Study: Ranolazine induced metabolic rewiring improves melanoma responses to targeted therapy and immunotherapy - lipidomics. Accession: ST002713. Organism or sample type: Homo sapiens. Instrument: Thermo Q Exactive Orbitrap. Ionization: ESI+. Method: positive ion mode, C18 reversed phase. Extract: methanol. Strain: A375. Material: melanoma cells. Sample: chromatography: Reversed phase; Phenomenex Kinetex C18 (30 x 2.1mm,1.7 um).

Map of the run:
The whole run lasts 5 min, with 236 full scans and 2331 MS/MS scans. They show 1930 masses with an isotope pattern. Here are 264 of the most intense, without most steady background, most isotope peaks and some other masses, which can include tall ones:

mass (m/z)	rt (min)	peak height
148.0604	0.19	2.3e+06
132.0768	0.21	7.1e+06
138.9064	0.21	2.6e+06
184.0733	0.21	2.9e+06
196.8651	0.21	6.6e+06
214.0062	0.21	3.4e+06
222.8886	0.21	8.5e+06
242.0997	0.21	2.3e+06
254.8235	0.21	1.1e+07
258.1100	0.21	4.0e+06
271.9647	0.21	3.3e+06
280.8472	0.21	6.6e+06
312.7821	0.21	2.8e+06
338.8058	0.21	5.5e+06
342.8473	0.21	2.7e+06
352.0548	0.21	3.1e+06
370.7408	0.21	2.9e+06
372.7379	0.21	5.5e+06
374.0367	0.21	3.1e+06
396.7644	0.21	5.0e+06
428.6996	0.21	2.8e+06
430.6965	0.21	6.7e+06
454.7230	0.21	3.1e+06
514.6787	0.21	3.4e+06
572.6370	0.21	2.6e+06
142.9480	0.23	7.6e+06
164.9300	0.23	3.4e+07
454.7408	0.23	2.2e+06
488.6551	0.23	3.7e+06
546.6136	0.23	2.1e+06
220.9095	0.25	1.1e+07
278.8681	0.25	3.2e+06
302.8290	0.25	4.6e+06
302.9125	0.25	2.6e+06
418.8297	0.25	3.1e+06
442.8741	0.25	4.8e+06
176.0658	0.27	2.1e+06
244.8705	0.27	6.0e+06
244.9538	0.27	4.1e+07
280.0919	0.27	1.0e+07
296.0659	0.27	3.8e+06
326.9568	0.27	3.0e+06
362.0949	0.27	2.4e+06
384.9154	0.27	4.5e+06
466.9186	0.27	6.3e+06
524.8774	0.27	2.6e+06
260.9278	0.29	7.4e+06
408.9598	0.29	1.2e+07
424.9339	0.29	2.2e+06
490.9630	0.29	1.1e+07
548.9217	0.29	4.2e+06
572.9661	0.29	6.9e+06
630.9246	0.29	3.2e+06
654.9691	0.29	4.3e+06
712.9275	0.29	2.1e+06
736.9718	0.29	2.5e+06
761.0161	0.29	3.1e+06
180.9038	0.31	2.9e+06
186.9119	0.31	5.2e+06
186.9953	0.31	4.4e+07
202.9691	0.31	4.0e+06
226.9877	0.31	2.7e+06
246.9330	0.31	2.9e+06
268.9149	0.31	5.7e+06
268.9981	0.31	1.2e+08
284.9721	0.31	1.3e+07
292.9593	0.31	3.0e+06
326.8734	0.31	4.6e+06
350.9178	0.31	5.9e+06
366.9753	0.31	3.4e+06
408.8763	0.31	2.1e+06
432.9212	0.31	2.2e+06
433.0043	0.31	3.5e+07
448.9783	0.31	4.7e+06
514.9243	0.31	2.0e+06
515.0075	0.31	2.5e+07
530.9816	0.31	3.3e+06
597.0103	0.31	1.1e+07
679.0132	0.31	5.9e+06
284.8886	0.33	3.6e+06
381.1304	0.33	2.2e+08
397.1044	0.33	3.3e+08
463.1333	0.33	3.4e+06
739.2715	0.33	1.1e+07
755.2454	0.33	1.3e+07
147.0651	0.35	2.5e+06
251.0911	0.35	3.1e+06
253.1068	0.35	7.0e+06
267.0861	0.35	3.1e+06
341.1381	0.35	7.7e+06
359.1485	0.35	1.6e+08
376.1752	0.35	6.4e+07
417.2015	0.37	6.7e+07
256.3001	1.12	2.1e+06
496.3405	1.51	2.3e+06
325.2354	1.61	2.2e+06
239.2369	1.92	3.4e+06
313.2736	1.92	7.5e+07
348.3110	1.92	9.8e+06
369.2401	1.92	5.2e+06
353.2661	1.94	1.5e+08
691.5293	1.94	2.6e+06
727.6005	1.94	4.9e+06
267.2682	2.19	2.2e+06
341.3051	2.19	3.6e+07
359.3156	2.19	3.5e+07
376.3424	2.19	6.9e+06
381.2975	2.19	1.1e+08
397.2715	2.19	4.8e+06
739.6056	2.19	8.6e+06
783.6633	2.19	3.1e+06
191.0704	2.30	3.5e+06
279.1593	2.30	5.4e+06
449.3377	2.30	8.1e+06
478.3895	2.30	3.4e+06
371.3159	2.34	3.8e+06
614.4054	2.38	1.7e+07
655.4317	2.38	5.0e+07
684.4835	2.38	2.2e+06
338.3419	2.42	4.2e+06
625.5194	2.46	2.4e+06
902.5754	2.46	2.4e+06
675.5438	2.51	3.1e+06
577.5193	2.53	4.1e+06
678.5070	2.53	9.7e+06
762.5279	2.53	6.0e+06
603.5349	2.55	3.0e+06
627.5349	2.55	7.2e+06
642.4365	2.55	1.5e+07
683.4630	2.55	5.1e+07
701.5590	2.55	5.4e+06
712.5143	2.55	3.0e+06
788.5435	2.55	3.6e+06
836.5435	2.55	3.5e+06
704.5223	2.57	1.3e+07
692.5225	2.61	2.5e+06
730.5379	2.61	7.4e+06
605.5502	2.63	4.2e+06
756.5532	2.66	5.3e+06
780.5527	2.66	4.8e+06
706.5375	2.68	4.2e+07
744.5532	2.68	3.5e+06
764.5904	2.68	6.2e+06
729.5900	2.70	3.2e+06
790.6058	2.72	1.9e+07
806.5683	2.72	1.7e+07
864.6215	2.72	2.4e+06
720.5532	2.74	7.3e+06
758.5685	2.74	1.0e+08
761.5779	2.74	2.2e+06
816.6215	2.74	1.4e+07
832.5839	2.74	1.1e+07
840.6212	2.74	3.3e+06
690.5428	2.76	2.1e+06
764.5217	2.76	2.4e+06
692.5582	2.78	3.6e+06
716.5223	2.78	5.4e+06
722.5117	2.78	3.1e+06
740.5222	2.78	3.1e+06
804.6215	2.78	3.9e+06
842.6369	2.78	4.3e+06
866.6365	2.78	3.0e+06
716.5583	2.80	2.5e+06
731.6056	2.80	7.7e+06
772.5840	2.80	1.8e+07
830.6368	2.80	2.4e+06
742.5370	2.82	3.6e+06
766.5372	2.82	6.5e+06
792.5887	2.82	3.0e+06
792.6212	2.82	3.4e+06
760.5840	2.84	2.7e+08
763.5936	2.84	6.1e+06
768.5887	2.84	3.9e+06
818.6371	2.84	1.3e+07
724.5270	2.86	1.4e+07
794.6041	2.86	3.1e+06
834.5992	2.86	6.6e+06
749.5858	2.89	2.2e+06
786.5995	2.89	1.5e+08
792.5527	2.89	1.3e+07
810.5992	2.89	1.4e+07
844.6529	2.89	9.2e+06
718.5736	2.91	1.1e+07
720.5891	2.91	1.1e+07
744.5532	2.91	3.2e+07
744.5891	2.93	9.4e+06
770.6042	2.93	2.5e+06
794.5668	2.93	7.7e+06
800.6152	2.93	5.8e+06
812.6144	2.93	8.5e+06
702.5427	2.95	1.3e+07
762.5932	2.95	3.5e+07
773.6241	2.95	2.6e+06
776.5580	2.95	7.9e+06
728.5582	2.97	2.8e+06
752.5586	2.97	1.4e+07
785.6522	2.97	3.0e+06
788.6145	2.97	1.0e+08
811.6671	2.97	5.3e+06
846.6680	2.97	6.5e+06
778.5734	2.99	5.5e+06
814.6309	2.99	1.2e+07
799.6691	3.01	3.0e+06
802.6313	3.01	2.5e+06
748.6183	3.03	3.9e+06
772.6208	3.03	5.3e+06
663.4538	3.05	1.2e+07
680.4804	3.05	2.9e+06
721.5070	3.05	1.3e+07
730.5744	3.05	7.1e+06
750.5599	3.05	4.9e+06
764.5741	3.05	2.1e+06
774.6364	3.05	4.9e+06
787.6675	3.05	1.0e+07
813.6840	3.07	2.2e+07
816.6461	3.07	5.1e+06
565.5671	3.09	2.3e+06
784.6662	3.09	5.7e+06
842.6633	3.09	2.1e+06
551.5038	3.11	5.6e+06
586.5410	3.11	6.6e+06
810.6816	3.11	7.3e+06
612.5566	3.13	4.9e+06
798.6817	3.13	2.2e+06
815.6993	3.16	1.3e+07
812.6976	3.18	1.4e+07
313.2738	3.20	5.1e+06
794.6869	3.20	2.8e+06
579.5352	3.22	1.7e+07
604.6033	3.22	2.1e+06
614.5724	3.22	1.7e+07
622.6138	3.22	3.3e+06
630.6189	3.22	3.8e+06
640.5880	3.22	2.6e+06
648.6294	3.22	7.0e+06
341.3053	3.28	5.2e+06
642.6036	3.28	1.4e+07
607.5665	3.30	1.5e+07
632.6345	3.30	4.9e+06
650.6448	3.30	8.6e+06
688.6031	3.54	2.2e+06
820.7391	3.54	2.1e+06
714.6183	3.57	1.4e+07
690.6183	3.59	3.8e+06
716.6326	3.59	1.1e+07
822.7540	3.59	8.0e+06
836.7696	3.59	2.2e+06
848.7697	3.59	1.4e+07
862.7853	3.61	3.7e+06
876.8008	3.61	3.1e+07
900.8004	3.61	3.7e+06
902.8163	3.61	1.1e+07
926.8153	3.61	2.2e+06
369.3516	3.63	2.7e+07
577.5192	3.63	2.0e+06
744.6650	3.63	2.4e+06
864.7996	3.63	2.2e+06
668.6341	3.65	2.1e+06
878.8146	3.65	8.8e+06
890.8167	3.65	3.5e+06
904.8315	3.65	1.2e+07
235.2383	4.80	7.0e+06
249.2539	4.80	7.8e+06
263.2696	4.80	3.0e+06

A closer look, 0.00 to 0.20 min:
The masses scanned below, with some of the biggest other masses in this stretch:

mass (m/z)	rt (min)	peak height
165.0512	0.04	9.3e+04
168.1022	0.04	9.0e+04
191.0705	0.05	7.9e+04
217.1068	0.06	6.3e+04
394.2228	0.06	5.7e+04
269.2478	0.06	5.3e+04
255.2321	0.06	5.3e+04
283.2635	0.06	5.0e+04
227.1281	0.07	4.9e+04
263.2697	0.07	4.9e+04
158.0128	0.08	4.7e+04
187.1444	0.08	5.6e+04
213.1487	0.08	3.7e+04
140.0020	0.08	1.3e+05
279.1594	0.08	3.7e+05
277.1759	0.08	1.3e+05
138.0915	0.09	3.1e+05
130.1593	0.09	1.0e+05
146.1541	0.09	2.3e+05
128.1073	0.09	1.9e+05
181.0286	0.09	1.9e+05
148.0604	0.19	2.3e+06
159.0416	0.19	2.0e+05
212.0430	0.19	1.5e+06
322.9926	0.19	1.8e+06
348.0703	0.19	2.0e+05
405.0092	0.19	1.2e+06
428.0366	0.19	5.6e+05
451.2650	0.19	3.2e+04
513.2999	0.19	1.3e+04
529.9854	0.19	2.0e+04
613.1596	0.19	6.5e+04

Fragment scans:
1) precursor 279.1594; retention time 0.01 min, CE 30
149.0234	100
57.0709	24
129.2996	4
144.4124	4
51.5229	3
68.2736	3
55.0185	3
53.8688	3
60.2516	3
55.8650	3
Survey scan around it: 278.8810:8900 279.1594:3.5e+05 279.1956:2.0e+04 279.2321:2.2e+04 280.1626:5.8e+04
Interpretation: Tentatively Dibutyl phthalate, CCCCOC(=O)c1ccccc1C(=O)OCCCC or a related isomer (C16H22O4, [M+H]+). Class: Benzene and substituted derivatives.
Peak formulas, by exact mass:
- 149.0234 C8H5O3+
- 57.0709 C4H9+
Candidates for C16H22O4 [M+H]+, with the chance of each:
- Dibutyl phthalate, CCCCOC(=O)c1ccccc1C(=O)OCCCC (41%)
- Diisobutyl phthalate, CC(C)COC(=O)c1ccccc1C(=O)OCC(C)C (10%)
- MEHP, CCCCC(CC)COC(=O)c1ccccc1C(=O)O (7%)
- Octyl hydrogen phthalate, CCCCCCCCOC(=O)c1ccccc1C(=O)O (5%)
- something else (37%)

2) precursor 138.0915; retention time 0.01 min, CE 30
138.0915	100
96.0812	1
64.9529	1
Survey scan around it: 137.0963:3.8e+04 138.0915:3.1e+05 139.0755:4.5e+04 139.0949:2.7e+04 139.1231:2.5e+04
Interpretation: Composition C8H12NO+; not identified further. A better scan would help confirm this.
Peak formulas, by exact mass:
- 138.0915 C8H12NO+ (precursor)
- 96.0812 C6H10N+ loss of C2H2O
Candidates, with the chance of each:
- 2-Acetyl-1-ethylpyrrole, CCn1cccc1C(C)=O as [M+H]+ (7%)
- 1-(2-hydroxy-1-methyl-3,4-dihydro-2H-pyridin-5-yl)ethanone, CC(=O)C1=CN(C)C(O)CC1 as [M+H-H2O]+ (3%)
- something else (90%)

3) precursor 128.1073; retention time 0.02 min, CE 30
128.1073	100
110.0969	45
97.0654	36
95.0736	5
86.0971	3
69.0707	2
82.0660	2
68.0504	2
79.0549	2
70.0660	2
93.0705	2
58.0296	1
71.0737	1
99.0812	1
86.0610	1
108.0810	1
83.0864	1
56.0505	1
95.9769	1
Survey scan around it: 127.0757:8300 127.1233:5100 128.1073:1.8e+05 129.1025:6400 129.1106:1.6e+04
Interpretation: Ion C7H14NO+, likely [M+H]+ of C7H13NO; structure open.
Peak formulas, by exact mass:
- 128.1073 C7H14NO+ (precursor)
- 110.0969 C7H12N+ loss of H2O
- 97.0654 C6H9O+ loss of CH5N
- 86.0971 C5H12N+ loss of C2H2O
- 82.0660 C5H8N+ loss of C2H6O
- 69.0707 C5H9+ loss of C2H5NO
Candidates for C7H13NO [M+H]+, with the chance of each:
- 5-methyliminohexan-2-one, CN=C(C)CCC(C)=O (21%)
- something else (79%)

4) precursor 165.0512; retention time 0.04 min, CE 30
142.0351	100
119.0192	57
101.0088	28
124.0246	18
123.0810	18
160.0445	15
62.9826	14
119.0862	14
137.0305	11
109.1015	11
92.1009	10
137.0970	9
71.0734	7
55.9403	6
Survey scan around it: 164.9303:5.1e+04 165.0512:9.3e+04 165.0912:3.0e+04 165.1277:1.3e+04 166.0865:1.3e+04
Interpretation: Reads as magnesium adduct ion (MgC6H9N2O2+). The spectrum may be mixed.

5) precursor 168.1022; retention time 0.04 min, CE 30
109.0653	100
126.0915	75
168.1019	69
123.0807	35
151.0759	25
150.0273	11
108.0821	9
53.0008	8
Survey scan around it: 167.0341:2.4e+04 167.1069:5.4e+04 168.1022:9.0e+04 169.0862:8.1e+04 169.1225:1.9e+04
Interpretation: Ion C9H14NO2+, likely [M+H]+ of C9H13NO2; structure open.
Peak formulas, by exact mass:
- 168.1019 C9H14NO2+ (precursor)
- 151.0759 C9H11O2+ loss of NH3
- 126.0915 C7H12NO+ loss of C2H2O
- 123.0807 C8H11O+ loss of CH3NO
- 109.0653 C7H9O+ loss of C2H5NO
- 108.0821 C7H10N+ loss of C2H4O2
Candidates, with the chance of each:
- Azaspirodecanedione, O=C1CC2(CCCC2)CC(=O)N1 as [M+H]+ (48%)
- p-Tolyl acetate, CC(=O)Oc1ccc(C)cc1 as [M+NH4]+ (12%)
- o-Tolyl acetate, CC(=O)Oc1ccccc1C as [M+NH4]+ (4%)
- something else (36%)

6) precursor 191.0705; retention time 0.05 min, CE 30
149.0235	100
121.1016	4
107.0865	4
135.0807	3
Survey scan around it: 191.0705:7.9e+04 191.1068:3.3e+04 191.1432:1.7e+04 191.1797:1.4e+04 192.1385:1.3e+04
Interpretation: Composition C11H11O3+; not identified further.
Peak formulas, by exact mass:
- 149.0235 C8H5O3+ loss of C3H6
- 107.0865 C8H11+ loss of C3O3
Candidates for C11H12O4 [M+H-H2O]+, with the chance of each:
- 2-propoxycarbonylbenzoic acid, CCCOC(=O)c1ccccc1C(=O)O (18%)
- something else (82%)

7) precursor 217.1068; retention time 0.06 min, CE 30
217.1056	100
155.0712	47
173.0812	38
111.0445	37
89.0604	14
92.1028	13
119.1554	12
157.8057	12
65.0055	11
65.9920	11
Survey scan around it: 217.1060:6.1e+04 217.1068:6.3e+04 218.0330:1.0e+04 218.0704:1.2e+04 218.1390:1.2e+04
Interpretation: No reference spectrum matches. No confident formula. Fragments with one fitting formula: 155.0712 C8H11O3+, 111.0445 C6H7O2+, 89.0604 C4H9O2+. The spectrum may be mixed.

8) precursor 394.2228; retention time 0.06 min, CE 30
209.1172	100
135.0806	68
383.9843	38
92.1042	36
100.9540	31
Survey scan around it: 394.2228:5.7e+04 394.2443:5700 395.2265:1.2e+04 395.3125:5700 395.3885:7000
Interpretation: Composition C21H32NO6+; not identified further. A better scan would help confirm this.

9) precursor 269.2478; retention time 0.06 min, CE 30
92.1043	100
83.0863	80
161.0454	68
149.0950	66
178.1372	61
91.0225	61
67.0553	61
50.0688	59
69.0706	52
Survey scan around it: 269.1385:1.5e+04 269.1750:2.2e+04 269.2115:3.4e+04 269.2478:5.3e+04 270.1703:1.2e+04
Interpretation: Composition C17H33O2+; not identified further. A better scan would help confirm this. Much of the strong signal is not assigned to this ion. The spectrum may be mixed.

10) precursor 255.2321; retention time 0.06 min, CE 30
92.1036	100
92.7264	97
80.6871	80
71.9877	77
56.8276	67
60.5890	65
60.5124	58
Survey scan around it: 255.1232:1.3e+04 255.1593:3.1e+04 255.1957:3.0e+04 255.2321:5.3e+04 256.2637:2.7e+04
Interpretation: Composition C16H31O2+; not identified further. A better scan would help confirm this. Much of the strong signal is not assigned to this ion. The spectrum may be mixed.

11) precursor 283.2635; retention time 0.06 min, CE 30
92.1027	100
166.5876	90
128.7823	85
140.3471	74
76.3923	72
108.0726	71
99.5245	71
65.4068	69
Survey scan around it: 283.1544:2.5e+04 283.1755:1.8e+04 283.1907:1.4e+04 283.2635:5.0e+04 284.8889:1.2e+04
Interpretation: Composition C18H35O2+; not identified further. A better scan would help confirm this. Much of the strong signal is not assigned to this ion. The spectrum may be mixed.

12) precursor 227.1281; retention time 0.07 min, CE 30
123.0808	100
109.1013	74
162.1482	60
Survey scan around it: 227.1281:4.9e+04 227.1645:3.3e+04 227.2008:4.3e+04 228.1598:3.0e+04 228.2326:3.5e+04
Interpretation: Ion formula probably C12H19O4+. The spectrum may be mixed.
Peak formulas, by exact mass:
- 123.0808 C8H11O+
- 109.1013 C8H13+

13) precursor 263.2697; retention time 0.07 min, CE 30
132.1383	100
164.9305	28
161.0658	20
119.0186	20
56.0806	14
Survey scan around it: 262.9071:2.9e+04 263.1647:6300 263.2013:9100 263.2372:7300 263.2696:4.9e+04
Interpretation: Ion formula probably C14H35N2O2+. A better scan would help confirm this. The spectrum may be mixed.
Peak formulas, by exact mass:
- 132.1383 C7H18NO+

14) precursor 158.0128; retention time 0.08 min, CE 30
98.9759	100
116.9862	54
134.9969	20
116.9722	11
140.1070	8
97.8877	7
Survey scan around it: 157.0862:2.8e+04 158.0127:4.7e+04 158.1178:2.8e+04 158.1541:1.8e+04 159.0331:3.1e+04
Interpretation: Reads as inorganic or metal-containing ion. The spectrum may be mixed.

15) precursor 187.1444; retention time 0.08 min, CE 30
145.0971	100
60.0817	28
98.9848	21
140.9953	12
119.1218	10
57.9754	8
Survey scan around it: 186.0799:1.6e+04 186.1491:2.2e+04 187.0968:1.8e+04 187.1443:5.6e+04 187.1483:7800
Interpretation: Ion formula probably C9H19N2O2+. A better scan would help confirm this. The spectrum may be mixed.
Peak formulas, by exact mass:
- 145.0971 C6H13N2O2+ loss of C3H6
- 60.0817 C3H10N+

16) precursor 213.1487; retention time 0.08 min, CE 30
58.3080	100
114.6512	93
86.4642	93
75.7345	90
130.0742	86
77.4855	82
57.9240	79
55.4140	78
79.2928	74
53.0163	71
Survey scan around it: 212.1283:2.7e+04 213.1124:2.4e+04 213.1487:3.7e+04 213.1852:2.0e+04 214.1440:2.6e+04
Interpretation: Ion formula probably C12H21O3+. A better scan would help confirm this. Much of the strong signal is not assigned to this ion. The spectrum may be mixed.

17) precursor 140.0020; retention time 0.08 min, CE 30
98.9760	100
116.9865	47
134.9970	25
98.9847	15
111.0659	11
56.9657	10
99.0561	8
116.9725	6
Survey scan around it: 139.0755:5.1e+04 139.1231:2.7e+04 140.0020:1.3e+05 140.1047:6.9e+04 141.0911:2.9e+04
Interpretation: Reads as inorganic or metal-containing ion. A better scan would help confirm this. The spectrum may be mixed.

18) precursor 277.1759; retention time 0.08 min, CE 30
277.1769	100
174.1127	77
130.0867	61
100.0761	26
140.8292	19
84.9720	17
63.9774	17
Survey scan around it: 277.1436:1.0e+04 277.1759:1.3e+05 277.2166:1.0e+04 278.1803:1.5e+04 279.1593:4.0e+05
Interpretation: Ion formula probably C12H25N2O5+.
Peak formulas, by exact mass:
- 277.1769 C12H25N2O5+ (precursor)
- 174.1127 C8H16NO3+
- 130.0867 C6H12NO2+
- 100.0761 C5H10NO+

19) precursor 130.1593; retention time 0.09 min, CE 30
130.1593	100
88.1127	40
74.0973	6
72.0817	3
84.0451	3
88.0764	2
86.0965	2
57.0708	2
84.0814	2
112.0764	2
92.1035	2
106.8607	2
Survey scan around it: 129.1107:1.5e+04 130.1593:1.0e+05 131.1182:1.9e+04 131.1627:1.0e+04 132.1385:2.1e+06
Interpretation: Composition C8H20N+; not identified further. Class: Organonitrogen compounds.
Peak formulas, by exact mass:
- 130.1593 C8H20N+ (precursor)
- 88.1127 C5H14N+ loss of C3H6
- 86.0965 C5H12N+ loss of C3H8
- 74.0973 C4H12N+ loss of C4H8
- 72.0817 C4H10N+ loss of C4H10
- 57.0708 C4H9+ loss of C4H11N

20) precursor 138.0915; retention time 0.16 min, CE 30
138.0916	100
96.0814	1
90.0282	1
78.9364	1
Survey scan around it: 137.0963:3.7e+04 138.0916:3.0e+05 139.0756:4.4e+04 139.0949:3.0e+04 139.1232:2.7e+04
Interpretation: Ion C8H12NO+, likely [M+H]+ of C8H11NO; structure open.
Peak formulas, by exact mass:
- 138.0916 C8H12NO+ (precursor)
- 96.0814 C6H10N+ loss of C2H2O
Candidates for C8H11NO [M+H]+, with the chance of each:
- 2-Acetyl-1-ethylpyrrole, CCn1cccc1C(C)=O (41%)
- something else (59%)

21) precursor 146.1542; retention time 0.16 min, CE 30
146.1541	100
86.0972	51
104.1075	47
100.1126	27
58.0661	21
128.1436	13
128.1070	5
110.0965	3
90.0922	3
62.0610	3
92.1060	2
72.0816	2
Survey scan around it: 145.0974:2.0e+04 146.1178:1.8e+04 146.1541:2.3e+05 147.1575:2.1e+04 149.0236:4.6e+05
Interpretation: Ion C8H20NO+, likely [M+H]+ of C8H19NO; structure open.
Peak formulas, by exact mass:
- 146.1541 C8H20NO+ (precursor)
- 128.1436 C8H18N+ loss of H2O
- 104.1075 C5H14NO+ loss of C3H6
- 100.1126 C6H14N+ loss of C2H6O
- 90.0922 C4H12NO+ loss of C4H8
- 86.0972 C5H12N+ loss of C3H8O
- 62.0610 C2H8NO+ loss of C6H12
- 58.0661 C3H8N+ loss of C5H12O
Candidates for C8H19NO [M+H]+, with the chance of each:
- N-ethyl-N-propylpropan-1-amine oxide, CCC[N+]([O-])(CC)CCC (31%)
- CCCC[N+](C)([O-])CCC (in silico) (6%)
- something else (63%)

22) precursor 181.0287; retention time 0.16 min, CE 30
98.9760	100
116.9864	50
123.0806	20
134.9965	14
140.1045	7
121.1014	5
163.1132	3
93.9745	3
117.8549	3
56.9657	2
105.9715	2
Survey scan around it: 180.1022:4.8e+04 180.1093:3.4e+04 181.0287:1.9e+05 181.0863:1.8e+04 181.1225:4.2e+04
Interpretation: Reads as inorganic or metal-containing ion.

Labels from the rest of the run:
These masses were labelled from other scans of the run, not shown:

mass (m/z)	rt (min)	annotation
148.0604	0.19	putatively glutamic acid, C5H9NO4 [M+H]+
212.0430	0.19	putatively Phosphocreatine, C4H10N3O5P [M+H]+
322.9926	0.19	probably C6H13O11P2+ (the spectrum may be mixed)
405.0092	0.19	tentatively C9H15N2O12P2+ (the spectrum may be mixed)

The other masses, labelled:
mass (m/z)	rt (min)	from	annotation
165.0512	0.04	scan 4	probably a magnesium adduct ion
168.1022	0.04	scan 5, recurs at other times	probably C9H13NO2 [M+H]+ (perhaps background, or a peak's tail)
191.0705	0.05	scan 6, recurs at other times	C11H11O3+ (perhaps background, or a peak's tail)
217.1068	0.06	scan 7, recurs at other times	no label (perhaps background, or a peak's tail)
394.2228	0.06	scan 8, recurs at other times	probably C21H32NO6+ (perhaps background, or a peak's tail)
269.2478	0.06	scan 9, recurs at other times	probably C17H33O2+ (the spectrum may be mixed) (perhaps background, or a peak's tail)
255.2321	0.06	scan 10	probably C16H31O2+ (the spectrum may be mixed)
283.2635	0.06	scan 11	probably C18H35O2+ (the spectrum may be mixed)
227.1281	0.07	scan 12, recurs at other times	tentatively C12H19O4+ (the spectrum may be mixed) (perhaps background, or a peak's tail)
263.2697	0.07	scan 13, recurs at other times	tentatively C14H35N2O2+ (the spectrum may be mixed) (perhaps background, or a peak's tail)
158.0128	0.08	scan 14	probably an inorganic or metal-containing ion
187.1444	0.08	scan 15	tentatively C9H19N2O2+ (the spectrum may be mixed)
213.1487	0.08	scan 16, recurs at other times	tentatively C12H21O3+ (the spectrum may be mixed) (perhaps background, or a peak's tail)
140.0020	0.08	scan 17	probably an inorganic or metal-containing ion
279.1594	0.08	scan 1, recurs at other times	tentatively Dibutyl phthalate or an isomer, C16H22O4 [M+H]+, usually a lab contaminant (perhaps background, or a peak's tail)
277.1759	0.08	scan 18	tentatively C12H25N2O5+
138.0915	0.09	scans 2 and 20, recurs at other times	probably C8H11NO [M+H]+ (perhaps background, or a peak's tail)
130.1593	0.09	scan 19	C8H20N+
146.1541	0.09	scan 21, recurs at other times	probably C8H19NO [M+H]+ (perhaps background, or a peak's tail)
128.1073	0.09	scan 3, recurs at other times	probably C7H13NO [M+H]+ (perhaps background, or a peak's tail)
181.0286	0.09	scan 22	probably an inorganic or metal-containing ion
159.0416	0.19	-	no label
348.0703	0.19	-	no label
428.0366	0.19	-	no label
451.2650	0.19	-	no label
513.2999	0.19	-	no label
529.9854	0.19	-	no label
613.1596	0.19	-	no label